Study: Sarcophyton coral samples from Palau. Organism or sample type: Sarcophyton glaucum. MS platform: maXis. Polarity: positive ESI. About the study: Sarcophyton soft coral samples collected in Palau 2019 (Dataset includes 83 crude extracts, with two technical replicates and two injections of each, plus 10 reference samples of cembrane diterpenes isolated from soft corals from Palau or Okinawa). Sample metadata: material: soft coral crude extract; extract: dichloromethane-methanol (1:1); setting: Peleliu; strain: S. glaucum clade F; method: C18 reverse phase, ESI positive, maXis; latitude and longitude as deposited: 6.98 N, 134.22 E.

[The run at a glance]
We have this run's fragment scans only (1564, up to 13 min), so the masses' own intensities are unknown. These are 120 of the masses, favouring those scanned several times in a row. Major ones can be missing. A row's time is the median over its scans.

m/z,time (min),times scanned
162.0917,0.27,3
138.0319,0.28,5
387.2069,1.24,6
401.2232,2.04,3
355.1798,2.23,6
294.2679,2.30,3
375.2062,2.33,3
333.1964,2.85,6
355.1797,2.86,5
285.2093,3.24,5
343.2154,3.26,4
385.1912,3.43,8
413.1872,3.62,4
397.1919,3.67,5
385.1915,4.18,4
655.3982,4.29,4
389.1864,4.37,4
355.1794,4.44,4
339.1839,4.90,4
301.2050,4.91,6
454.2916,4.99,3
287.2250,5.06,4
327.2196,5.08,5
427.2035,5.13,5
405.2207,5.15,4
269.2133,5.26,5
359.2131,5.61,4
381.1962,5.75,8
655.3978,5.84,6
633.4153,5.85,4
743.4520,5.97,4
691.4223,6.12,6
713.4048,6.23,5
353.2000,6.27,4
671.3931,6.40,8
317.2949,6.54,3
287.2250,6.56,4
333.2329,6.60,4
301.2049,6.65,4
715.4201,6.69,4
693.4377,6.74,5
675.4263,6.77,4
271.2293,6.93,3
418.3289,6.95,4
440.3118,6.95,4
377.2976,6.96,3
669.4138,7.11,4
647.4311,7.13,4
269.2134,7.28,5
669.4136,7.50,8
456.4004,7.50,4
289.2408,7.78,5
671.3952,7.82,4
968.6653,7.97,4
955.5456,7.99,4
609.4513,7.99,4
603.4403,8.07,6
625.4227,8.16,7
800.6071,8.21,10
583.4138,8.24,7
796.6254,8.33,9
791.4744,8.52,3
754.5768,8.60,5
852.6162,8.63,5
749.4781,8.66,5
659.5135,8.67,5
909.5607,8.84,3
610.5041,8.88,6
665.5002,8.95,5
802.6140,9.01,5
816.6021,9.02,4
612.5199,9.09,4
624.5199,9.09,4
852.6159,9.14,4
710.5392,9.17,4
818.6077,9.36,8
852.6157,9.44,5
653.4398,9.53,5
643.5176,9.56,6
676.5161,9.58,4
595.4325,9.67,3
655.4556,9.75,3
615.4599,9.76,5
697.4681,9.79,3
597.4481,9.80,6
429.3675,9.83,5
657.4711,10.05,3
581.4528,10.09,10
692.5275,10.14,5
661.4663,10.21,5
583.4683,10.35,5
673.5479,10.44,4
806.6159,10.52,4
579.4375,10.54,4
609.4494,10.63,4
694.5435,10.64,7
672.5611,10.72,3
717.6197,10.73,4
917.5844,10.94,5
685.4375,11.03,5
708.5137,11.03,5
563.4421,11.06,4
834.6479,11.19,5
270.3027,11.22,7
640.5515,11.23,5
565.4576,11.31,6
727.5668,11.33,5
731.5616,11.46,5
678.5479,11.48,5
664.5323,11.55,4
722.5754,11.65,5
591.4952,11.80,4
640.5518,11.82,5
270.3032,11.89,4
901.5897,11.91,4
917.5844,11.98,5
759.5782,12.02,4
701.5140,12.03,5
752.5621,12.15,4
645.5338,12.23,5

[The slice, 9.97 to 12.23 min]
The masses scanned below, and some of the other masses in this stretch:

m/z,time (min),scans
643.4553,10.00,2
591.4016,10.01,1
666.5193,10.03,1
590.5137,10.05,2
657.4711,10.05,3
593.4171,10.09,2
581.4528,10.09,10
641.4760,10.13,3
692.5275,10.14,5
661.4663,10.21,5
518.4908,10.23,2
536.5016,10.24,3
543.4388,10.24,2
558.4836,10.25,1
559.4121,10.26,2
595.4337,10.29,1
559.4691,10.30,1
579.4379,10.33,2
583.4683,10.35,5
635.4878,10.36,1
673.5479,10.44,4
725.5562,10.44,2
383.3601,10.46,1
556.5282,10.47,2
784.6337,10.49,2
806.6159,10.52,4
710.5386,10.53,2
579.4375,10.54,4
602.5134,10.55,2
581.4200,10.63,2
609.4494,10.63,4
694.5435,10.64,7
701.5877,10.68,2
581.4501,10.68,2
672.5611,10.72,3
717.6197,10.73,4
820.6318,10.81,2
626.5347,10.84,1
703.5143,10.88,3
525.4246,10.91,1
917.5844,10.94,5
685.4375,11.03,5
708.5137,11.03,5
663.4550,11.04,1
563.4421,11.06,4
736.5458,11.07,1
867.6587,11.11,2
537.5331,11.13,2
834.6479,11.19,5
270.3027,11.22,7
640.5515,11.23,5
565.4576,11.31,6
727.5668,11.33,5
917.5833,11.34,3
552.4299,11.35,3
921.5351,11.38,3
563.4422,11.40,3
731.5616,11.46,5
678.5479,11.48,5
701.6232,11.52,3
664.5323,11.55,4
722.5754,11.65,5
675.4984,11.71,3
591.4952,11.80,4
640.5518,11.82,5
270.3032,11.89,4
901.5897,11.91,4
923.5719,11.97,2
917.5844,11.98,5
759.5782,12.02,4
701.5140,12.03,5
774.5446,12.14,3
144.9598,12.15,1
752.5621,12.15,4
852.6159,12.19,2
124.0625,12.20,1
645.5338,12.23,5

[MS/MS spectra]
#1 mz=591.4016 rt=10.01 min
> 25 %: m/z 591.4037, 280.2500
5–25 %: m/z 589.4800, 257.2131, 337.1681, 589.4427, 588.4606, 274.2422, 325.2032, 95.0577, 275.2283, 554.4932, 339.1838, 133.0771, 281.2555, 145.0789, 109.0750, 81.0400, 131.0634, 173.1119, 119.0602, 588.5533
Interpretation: By mass alone: 119.0602 C7H7N2+.

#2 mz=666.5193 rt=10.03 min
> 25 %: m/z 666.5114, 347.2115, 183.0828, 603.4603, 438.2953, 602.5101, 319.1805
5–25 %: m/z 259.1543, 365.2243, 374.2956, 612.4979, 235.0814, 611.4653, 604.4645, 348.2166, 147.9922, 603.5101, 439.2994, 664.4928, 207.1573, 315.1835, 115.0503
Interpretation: By mass alone: 115.0503 C4H7N2O2+.

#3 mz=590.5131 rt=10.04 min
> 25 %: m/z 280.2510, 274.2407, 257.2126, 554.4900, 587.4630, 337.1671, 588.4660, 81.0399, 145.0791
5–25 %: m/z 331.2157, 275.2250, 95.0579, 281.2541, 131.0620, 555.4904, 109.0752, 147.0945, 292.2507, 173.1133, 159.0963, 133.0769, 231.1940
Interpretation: Neutral losses: 2 H2O to 554.4900.

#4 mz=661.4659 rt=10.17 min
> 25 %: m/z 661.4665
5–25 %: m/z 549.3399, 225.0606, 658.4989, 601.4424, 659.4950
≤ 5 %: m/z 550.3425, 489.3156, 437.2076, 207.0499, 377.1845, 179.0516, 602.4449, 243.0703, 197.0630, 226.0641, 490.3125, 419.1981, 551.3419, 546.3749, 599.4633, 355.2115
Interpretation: Ion formula probably C37H66NaO8+.

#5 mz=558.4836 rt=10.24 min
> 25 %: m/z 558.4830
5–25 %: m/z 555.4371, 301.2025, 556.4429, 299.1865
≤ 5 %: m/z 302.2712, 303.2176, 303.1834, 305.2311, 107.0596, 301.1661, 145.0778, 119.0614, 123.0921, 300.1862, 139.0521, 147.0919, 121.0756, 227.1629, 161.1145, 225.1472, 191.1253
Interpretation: By mass alone: 147.0919 C9H11N2+, 123.0921 C7H11N2+, 121.0756 C7H9N2+.

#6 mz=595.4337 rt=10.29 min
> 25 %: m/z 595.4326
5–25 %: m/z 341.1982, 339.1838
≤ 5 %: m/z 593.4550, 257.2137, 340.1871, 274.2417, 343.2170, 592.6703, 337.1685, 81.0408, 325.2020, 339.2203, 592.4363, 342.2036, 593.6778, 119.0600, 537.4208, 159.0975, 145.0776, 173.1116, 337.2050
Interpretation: By mass alone: 119.0600 C7H7N2+.

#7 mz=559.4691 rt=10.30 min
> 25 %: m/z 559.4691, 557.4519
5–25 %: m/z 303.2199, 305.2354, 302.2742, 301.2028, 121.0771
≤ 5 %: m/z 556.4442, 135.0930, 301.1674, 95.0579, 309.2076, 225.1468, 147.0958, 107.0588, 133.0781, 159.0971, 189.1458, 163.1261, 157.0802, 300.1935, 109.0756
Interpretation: By mass alone: 109.0756 C6H9N2+. Tentative formulas, best first: C31H63N2O6+, score 0.13.

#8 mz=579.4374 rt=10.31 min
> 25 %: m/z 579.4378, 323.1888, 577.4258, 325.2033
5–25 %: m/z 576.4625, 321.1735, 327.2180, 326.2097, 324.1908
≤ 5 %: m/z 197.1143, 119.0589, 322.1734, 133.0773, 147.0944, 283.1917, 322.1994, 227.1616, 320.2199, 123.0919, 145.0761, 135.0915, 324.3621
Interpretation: By mass alone: 145.0761 C9H9N2+, 135.0915 C8H11N2+, 123.0919 C7H11N2+.

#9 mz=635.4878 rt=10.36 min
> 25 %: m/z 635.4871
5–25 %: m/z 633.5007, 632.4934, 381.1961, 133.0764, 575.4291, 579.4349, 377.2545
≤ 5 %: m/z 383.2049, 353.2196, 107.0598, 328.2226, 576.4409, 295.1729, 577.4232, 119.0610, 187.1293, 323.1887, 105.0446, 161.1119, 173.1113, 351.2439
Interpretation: By mass alone: 105.0446 C6H5N2+.

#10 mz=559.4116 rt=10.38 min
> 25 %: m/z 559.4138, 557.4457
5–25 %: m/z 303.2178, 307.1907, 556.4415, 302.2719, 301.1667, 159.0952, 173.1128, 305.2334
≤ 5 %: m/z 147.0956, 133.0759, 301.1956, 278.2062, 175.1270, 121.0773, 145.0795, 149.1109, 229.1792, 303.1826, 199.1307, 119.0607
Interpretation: By mass alone: 119.0607 C7H7N2+.

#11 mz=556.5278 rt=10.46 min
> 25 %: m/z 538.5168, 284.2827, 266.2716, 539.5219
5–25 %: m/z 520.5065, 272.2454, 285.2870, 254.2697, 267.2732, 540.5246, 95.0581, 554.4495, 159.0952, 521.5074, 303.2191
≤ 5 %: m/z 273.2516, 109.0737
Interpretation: Neutral losses: H2O to 538.5168, 2 H2O to 520.5065.

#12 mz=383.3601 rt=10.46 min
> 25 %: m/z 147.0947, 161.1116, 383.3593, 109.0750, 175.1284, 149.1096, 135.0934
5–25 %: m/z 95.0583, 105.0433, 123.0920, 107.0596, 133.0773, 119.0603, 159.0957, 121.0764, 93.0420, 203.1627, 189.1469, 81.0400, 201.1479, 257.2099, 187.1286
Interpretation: By mass alone: 123.0920 C7H11N2+, 121.0764 C7H9N2+, 119.0603 C7H7N2+.

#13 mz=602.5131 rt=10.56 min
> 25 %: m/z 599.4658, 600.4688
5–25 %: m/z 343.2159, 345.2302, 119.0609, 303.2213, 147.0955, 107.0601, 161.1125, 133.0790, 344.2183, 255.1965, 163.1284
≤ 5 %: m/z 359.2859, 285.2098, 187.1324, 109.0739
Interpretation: By mass alone: 119.0609 C7H7N2+, 107.0601 C6H7N2+.

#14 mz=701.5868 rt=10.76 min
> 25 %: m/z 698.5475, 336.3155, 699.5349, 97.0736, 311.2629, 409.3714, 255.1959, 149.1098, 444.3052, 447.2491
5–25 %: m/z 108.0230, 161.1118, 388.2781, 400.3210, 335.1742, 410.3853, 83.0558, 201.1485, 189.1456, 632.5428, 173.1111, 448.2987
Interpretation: Not annotated.

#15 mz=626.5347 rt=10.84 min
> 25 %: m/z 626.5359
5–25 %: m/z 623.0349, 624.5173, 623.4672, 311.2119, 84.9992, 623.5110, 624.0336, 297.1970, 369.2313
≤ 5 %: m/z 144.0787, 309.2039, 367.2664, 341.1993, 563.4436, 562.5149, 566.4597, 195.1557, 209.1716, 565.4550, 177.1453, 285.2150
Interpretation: Not annotated.

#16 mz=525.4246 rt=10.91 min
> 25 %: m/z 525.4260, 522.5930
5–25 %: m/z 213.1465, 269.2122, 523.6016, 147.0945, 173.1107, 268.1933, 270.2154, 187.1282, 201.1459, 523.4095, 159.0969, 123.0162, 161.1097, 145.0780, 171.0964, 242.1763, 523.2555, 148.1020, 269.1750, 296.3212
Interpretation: No confident match or formula.

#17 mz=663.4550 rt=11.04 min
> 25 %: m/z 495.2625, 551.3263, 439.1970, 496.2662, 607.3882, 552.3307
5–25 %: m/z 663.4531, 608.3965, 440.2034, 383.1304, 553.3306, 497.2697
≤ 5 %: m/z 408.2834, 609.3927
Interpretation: The ion is C42H64O4P+. This scan alone may not settle the call.

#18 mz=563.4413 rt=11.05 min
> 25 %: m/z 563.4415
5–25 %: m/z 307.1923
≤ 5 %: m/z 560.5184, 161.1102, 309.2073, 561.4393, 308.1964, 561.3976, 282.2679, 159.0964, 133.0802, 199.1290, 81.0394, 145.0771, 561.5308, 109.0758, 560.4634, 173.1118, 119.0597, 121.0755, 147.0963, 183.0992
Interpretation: By mass alone: 121.0755 C7H9N2+, 109.0758 C6H9N2+.

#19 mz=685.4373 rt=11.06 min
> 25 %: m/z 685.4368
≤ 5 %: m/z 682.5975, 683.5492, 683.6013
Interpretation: The ion is C42H63NaO4P+. This ion alone may not settle the call.

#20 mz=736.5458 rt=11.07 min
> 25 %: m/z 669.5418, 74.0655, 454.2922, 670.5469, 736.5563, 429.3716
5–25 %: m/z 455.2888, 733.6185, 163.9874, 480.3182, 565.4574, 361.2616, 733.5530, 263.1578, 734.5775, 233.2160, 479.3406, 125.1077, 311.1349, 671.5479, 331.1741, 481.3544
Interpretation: By mass alone: 125.1077 C7H13N2+.

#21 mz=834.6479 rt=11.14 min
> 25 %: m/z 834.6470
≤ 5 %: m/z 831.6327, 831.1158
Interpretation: Ion formula probably C47H89NNaO9+. This ion alone may not settle the call.

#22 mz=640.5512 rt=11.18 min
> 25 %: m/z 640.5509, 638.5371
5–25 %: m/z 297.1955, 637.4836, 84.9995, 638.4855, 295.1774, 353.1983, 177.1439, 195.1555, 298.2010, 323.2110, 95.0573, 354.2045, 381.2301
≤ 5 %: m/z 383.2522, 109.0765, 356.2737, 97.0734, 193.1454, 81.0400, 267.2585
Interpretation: By mass alone: 109.0765 C6H9N2+.

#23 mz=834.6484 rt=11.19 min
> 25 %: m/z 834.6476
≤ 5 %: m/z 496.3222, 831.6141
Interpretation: Ion formula probably C47H89NNaO9+. This ion alone may not settle the call.

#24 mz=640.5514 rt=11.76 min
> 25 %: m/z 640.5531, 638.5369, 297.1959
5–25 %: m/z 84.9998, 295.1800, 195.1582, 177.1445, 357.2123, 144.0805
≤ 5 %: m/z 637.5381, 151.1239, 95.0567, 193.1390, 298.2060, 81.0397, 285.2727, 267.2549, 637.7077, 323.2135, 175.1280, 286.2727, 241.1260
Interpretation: By mass alone: 144.0805 C10H10N+.

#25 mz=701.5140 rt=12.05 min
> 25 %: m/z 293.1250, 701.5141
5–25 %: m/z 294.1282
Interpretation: Tentative formulas, best first: C38H73N2O7S+, score 0.37.

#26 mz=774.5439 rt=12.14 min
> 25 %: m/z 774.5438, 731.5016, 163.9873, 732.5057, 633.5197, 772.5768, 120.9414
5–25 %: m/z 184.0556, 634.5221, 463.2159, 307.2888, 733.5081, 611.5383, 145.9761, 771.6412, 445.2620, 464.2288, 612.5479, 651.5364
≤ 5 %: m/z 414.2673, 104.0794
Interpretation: Ion formula probably C43H78NNaO7P+. This ion alone may not settle the call.

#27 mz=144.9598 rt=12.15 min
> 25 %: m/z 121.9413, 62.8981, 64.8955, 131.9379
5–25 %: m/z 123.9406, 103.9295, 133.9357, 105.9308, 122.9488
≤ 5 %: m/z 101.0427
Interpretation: Likely inorganic or metal-containing ion.

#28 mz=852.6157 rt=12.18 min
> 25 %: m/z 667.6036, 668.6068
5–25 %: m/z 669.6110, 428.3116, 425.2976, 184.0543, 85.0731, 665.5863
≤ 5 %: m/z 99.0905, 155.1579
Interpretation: Ion formula probably C48H87NO9P+.
Annotated peaks: 667.6036 = C45H79O3+ (C3H8NO6P lost)

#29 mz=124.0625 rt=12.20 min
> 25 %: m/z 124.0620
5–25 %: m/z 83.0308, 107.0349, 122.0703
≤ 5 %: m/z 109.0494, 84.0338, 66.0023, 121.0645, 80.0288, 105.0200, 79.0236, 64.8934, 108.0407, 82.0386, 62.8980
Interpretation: Neutral losses: NH3 to 107.0349. By mass alone: 107.0349 C4H3N4+.

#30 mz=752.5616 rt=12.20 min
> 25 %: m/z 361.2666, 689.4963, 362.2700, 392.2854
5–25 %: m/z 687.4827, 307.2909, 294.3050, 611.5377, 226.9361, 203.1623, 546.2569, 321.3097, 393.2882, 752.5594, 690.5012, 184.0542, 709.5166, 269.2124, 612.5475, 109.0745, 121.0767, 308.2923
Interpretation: The ion is C43H79NO7P+. This scan alone may not settle the call.

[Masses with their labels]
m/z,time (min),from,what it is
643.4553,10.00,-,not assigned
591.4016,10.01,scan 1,not assigned
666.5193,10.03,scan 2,not assigned
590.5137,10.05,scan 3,not assigned
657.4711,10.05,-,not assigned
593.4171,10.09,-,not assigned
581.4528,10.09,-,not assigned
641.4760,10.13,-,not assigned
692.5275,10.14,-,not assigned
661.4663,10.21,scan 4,tentatively C37H66NaO8+
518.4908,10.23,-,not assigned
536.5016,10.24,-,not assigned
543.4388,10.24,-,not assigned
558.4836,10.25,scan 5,not assigned
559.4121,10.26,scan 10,not assigned
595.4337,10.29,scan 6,not assigned
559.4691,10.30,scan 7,not assigned
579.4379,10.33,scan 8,not assigned
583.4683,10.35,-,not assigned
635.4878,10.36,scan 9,not assigned
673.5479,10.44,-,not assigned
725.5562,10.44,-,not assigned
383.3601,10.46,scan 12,not assigned
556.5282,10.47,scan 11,not assigned
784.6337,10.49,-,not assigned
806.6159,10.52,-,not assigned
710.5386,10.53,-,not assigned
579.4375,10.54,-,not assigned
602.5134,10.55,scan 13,not assigned
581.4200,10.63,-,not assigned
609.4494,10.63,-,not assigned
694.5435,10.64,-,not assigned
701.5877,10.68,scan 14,not assigned
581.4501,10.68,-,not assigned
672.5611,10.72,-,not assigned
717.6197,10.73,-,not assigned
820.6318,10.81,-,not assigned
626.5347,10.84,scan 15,not assigned
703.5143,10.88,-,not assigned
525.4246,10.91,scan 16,not assigned
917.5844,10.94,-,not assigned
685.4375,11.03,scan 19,probably C42H63NaO4P+
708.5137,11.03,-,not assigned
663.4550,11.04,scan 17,probably C42H64O4P+
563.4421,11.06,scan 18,not assigned
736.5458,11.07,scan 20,not assigned
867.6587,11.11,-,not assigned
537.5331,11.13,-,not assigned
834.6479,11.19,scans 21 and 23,tentatively C47H89NNaO9+
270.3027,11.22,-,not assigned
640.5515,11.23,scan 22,not assigned
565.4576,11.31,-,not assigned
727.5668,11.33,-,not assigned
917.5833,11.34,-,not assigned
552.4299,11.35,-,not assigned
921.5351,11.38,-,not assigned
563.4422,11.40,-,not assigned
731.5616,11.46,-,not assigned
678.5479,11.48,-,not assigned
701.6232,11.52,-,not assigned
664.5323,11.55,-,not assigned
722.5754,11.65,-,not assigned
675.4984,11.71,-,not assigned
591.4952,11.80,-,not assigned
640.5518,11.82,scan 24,not assigned
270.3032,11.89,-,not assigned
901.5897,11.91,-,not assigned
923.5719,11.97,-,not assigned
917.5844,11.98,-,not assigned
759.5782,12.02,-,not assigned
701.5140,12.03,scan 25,not assigned
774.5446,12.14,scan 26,tentatively C43H78NNaO7P+
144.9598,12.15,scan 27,probably an inorganic or metal-containing ion
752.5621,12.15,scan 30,probably C43H79NO7P+
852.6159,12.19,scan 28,tentatively C48H87NO9P+
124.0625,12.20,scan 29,not assigned
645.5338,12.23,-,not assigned